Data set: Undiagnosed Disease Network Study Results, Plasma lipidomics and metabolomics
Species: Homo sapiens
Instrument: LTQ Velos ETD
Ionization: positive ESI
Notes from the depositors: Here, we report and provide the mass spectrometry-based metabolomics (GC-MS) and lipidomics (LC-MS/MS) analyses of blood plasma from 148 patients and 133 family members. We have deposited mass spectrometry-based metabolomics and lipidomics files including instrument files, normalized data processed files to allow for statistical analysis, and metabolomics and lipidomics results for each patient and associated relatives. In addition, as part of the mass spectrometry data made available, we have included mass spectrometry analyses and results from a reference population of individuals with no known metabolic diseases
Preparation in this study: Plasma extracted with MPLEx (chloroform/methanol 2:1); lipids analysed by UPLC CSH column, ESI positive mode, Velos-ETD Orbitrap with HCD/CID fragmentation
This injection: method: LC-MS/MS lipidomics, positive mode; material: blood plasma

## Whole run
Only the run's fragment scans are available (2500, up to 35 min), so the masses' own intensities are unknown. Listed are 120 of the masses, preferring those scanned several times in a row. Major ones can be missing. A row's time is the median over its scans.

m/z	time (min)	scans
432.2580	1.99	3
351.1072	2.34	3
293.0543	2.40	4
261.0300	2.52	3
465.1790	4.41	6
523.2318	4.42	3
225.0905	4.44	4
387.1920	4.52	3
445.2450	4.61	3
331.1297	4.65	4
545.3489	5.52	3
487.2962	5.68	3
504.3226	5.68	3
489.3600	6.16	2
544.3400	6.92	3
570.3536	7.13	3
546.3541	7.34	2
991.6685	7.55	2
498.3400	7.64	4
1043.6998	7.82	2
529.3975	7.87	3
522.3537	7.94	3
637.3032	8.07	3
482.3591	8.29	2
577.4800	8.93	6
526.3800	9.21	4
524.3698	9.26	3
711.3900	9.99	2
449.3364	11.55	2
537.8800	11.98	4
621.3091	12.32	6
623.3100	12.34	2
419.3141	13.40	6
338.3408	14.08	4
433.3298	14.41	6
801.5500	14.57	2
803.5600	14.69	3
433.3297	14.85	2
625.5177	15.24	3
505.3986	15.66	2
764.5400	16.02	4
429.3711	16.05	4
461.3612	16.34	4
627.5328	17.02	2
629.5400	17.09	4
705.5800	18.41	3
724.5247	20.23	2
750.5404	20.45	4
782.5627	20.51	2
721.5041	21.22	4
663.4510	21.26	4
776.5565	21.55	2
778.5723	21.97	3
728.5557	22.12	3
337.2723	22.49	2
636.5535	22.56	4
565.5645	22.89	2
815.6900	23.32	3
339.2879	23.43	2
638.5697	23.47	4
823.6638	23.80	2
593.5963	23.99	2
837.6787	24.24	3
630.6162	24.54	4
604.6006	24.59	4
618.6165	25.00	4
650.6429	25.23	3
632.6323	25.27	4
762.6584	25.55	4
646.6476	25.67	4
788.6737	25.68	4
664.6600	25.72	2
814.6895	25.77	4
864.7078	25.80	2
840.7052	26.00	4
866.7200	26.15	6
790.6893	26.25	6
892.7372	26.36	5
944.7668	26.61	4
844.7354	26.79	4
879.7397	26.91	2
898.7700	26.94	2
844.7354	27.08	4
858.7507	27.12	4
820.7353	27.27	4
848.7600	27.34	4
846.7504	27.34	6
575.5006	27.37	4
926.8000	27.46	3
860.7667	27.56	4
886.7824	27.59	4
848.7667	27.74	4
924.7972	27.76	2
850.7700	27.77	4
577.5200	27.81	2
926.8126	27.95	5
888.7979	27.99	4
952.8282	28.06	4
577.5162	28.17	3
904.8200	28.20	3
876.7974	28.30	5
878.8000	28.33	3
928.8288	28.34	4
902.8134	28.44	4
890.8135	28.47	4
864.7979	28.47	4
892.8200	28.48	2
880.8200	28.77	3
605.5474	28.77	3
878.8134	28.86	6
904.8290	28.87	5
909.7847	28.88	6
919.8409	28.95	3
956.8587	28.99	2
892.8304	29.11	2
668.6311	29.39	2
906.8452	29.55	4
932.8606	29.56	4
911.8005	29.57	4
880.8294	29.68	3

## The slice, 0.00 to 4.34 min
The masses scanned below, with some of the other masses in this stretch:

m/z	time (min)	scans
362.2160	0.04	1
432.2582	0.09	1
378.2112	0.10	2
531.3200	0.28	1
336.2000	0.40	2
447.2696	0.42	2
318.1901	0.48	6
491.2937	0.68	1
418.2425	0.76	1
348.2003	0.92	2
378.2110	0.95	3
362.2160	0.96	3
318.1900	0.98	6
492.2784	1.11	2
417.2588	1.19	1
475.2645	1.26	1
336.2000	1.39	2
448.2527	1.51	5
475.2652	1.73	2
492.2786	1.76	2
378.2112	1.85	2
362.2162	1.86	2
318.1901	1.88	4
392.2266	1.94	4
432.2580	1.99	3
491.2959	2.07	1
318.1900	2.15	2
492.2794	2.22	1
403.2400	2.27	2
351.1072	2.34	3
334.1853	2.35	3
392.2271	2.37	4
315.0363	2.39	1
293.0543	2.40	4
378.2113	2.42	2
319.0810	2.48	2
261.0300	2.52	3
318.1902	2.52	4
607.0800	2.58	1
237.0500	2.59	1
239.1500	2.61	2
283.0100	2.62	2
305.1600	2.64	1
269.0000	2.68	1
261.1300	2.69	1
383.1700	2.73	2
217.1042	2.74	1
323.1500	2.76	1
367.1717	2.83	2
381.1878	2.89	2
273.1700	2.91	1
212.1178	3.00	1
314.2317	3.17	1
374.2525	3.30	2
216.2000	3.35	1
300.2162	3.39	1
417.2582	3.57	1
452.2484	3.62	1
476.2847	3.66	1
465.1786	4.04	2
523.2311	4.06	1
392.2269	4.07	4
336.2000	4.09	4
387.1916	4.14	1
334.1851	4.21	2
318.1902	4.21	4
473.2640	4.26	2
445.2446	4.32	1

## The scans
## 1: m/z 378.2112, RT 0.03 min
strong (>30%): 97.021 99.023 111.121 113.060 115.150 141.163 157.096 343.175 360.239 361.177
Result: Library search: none. No confident formula. Losses from the precursor: H2O + NH3 to 343.175. By mass alone: 141.163 C10H21+.

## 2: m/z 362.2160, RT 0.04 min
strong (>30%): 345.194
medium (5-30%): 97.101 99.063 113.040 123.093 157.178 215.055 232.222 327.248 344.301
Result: Ion formula C17H32NO7+; adduct and structure open. This scan alone may not settle the call.

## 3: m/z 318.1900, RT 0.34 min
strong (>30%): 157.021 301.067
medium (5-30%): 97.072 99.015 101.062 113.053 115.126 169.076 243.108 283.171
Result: Ion formula C15H28NO6+; adduct and structure open. This scan alone may not settle the call. Much of the strong signal is not assigned to this ion.

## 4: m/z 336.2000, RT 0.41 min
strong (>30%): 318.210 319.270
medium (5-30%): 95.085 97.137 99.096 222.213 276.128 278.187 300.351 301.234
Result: Ion formula probably C15H30NO7+. Another ion of the same compound would help confirm this.

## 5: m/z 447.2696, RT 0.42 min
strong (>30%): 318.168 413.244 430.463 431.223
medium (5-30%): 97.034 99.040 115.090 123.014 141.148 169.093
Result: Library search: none. No confident formula.

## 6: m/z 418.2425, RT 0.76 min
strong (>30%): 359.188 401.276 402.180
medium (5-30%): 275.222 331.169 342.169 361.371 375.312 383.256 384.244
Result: Ion formula probably C20H36NO8+. This scan alone may not settle the call. Much of the strong signal is not assigned to this ion.

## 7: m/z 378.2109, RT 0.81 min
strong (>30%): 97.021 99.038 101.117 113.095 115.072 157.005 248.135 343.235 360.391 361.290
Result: Ion formula probably C17H32NO8+. This scan alone may not settle the call. Much of the strong signal is not assigned to this ion.

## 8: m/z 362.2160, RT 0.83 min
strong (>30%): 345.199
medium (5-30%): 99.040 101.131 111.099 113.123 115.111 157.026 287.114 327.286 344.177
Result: Ion formula C17H32NO7+; adduct and structure open. This scan alone may not settle the call. Much of the strong signal is not assigned to this ion.

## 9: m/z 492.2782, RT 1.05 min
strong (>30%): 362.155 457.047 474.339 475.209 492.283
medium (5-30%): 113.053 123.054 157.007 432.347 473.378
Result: Ion formula C23H42NO10+; adduct and structure open. This scan alone may not settle the call.

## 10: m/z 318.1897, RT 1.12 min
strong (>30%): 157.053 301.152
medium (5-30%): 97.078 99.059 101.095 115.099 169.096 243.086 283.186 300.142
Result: Ion formula C15H28NO6+; adduct and structure open. This scan alone may not settle the call.

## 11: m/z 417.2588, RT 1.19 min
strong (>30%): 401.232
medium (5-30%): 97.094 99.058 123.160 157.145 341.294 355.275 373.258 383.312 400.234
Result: Ion formula probably C23H38NaO5+. This scan alone may not settle the call.

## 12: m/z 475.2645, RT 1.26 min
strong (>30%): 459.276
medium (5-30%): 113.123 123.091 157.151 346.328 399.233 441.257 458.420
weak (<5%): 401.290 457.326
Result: Ion formula probably C25H40NaO7+. Much of the strong signal is not assigned to this ion.

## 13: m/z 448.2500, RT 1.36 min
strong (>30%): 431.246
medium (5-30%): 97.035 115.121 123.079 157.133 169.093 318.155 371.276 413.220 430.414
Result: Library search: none. No confident formula. By mass alone: 157.133 C8H17N2O+.

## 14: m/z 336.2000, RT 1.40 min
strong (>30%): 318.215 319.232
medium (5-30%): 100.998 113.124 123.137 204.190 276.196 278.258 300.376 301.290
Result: Ion formula probably C15H30NO7+. Another ion of the same compound would help confirm this.

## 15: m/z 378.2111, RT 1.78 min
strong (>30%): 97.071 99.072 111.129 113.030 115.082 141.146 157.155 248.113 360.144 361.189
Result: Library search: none. No confident formula.

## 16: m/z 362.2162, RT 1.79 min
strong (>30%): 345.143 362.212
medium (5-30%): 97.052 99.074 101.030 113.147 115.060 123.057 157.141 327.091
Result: Ion formula C17H32NO7+; adduct and structure open. This scan alone may not settle the call. Much of the strong signal is not assigned to this ion.

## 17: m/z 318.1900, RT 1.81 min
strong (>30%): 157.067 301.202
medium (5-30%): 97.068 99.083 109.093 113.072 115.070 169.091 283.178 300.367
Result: Ion formula C15H28NO6+; adduct and structure open. This scan alone may not settle the call. Much of the strong signal is not assigned to this ion.

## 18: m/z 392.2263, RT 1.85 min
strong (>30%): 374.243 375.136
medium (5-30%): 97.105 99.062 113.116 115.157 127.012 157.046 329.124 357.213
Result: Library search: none. No confident formula.

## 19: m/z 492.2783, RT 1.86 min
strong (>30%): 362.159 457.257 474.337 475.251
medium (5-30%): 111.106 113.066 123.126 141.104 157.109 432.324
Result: Ion formula C23H42NO10+; adduct and structure open. This scan alone may not settle the call.

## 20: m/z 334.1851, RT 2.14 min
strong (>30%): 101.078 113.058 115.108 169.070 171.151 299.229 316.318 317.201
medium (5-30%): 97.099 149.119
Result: Ion formula C15H28NO7+; adduct and structure open. This scan alone may not settle the call. Much of the strong signal is not assigned to this ion.

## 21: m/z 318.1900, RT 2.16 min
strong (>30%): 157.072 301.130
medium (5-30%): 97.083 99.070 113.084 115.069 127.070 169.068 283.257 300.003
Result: Ion formula C15H28NO6+; adduct and structure open. This scan alone may not settle the call. Much of the strong signal is not assigned to this ion.

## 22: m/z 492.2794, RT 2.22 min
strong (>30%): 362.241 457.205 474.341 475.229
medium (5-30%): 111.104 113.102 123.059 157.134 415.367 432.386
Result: Ion formula probably C23H42NO10+. This scan alone may not settle the call. Much of the strong signal is not assigned to this ion.

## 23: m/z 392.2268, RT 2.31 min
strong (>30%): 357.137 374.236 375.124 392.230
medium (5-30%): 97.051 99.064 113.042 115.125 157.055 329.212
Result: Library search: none. No confident formula. By mass alone: 97.051 C3H5N4+.

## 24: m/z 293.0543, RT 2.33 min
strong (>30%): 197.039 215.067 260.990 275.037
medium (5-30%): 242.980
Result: Reads as inorganic or metal-containing ion. This scan alone may not settle the call. Confidence 0.78.

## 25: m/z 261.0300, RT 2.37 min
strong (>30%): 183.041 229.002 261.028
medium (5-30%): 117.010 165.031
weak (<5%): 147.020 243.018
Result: Reads as metal adduct ion. Confidence 0.72.

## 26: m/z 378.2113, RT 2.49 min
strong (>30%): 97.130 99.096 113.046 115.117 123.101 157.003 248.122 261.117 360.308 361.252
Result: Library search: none. No confident formula.

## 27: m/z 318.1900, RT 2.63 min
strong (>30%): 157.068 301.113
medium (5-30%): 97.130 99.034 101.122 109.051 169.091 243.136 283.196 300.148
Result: Ion formula C15H28NO6+; adduct and structure open. This scan alone may not settle the call. Much of the strong signal is not assigned to this ion.

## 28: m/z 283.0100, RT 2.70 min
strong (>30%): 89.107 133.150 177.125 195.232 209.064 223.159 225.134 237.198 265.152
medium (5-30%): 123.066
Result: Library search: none. No confident formula.

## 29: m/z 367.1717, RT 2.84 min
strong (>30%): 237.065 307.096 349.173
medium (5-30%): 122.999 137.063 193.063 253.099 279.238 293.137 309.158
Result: Ion formula probably C17H28NaO7+. This scan alone may not settle the call. Much of the strong signal is not assigned to this ion.

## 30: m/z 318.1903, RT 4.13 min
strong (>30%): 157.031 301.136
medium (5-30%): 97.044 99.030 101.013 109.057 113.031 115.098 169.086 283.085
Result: Ion formula C15H28NO6+; adduct and structure open. This scan alone may not settle the call. Much of the strong signal is not assigned to this ion.

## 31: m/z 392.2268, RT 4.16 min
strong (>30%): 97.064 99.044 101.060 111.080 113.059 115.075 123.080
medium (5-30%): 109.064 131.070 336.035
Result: Ion formula probably C18H34NO8+. Confidence 0.64.
Peak assignments: m/z 97.064 C6H9O+ | m/z 99.044 C5H7O2+ | m/z 101.060 C5H9O2+ | m/z 109.064 C7H9O+ | m/z 111.080 C7H11O+ | m/z 113.059 C6H9O2+ | m/z 115.075 C6H11O2+ | m/z 123.080 C8H11O+ | m/z 131.070 C6H11O3+

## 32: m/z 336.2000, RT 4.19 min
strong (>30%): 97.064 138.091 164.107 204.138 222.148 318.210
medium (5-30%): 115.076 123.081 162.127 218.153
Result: Ion formula probably C15H30NO7+. Another ion of the same compound would help confirm this. Confidence 0.78.
Peak assignments: m/z 97.064 C6H9O+ | m/z 115.076 C6H11O2+ | m/z 123.081 C8H11O+ | m/z 138.091 C8H12NO+ | m/z 162.127 C11H16N+ | m/z 164.107 C10H14NO+ | m/z 204.138 C13H18NO+ | m/z 218.153 C14H20NO+ | m/z 222.148 C13H20NO2+

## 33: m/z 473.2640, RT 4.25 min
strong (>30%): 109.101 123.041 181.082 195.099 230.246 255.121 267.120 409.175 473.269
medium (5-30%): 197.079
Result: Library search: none. No confident formula. By mass alone: 109.101 C8H13+.

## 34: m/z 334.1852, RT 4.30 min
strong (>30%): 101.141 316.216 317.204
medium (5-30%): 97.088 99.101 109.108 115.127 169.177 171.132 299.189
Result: Ion formula C15H28NO7+; adduct and structure open. This scan alone may not settle the call. Much of the strong signal is not assigned to this ion.

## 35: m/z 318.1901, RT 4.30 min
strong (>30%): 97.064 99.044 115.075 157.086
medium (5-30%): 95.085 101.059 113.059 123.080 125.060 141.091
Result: Ion C15H28NO6+, likely [M+NH4]+ of C15H24O6; structure open. Confidence 0.87.
Chance of each structure for C15H24O6 [M+NH4]+: 0.11 CC=COC1C(C2COC(C)(C)O2)OC2OC(C)(C)OC21 | 0.89 other
Peak assignments: m/z 95.085 C7H11+ | m/z 97.064 C6H9O+ | m/z 99.044 C5H7O2+ | m/z 101.059 C5H9O2+ | m/z 113.059 C6H9O2+ | m/z 115.075 C6H11O2+ | m/z 123.080 C8H11O+ | m/z 125.060 C7H9O2+ | m/z 141.091 C8H13O2+ | m/z 157.086 C8H13O3+

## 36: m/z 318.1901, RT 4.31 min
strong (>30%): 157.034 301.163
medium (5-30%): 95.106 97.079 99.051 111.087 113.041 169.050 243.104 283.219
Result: Ion C15H28NO6+, likely [M+NH4]+ of C15H24O6; structure open. This scan alone may not settle the call. Confidence 0.84.
Chance of each structure for C15H24O6 [M+NH4]+: 0.10 CC=COC1C(C2COC(C)(C)O2)OC2OC(C)(C)OC21 | 0.90 other
Peak assignments: m/z 301.163 C15H25O6+ loss of NH3

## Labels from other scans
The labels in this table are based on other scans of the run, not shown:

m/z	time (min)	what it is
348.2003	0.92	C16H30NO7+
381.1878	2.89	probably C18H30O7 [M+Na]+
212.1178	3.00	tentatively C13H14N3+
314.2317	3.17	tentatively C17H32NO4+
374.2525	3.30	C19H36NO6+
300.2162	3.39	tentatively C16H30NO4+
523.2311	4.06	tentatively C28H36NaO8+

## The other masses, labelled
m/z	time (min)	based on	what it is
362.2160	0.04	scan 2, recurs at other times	probably C17H32NO7+ (perhaps background, or a peak's tail)
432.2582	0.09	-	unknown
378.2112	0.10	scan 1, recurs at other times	unknown (perhaps background, or a peak's tail)
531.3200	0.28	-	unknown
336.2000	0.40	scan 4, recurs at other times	tentatively C15H30NO7+ (perhaps background, or a peak's tail)
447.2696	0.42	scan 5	unknown
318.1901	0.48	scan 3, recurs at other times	probably C15H28NO6+ (the spectrum may be mixed) (perhaps background, or a peak's tail)
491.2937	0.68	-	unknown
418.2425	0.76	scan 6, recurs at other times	tentatively C20H36NO8+ (the spectrum may be mixed) (perhaps background, or a peak's tail)
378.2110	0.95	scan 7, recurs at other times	tentatively C17H32NO8+ (the spectrum may be mixed) (perhaps background, or a peak's tail)
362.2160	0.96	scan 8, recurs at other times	probably C17H32NO7+ (the spectrum may be mixed) (perhaps background, or a peak's tail)
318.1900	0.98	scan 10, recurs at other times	probably C15H28NO6+ (perhaps background, or a peak's tail)
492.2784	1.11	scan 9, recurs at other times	probably C23H42NO10+ (perhaps background, or a peak's tail)
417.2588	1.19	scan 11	tentatively C23H38NaO5+
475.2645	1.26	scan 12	tentatively C25H40NaO7+ (the spectrum may be mixed)
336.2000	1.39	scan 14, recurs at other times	tentatively C15H30NO7+ (perhaps background, or a peak's tail)
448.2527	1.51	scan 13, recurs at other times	unknown (perhaps background, or a peak's tail)
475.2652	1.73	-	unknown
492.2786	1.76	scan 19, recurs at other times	probably C23H42NO10+ (perhaps background, or a peak's tail)
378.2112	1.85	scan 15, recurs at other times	unknown (perhaps background, or a peak's tail)
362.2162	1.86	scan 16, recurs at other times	probably C17H32NO7+ (the spectrum may be mixed) (perhaps background, or a peak's tail)
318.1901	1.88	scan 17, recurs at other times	probably C15H28NO6+ (the spectrum may be mixed) (perhaps background, or a peak's tail)
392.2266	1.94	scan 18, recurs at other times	unknown (perhaps background, or a peak's tail)
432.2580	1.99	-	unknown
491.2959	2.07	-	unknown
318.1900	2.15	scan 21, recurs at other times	probably C15H28NO6+ (the spectrum may be mixed) (perhaps background, or a peak's tail)
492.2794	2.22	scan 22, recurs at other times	tentatively C23H42NO10+ (the spectrum may be mixed) (perhaps background, or a peak's tail)
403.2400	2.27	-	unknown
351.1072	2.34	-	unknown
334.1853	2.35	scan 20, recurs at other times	probably C15H28NO7+ (the spectrum may be mixed) (perhaps background, or a peak's tail)
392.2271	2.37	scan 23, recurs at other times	unknown (perhaps background, or a peak's tail)
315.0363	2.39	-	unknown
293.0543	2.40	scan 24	probably an inorganic or metal-containing ion
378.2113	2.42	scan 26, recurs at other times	unknown (perhaps background, or a peak's tail)
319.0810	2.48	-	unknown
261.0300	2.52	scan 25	probably a metal adduct ion
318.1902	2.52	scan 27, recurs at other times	probably C15H28NO6+ (the spectrum may be mixed) (perhaps background, or a peak's tail)
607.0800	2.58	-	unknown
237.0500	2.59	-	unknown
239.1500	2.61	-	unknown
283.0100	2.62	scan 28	unknown
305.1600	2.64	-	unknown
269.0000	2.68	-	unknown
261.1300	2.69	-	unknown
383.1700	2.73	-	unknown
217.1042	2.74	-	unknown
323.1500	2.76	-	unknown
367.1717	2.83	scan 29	tentatively C17H28NaO7+ (the spectrum may be mixed)
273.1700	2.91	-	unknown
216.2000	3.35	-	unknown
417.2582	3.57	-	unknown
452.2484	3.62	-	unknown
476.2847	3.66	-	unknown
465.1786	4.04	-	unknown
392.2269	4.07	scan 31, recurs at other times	tentatively C18H34NO8+ (perhaps background, or a peak's tail)
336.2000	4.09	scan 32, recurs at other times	tentatively C15H30NO7+ (perhaps background, or a peak's tail)
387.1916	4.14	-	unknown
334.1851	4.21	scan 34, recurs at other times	probably C15H28NO7+ (the spectrum may be mixed) (perhaps background, or a peak's tail)
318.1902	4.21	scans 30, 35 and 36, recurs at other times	probably C15H24O6 [M+NH4]+ (perhaps background, or a peak's tail)
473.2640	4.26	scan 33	unknown
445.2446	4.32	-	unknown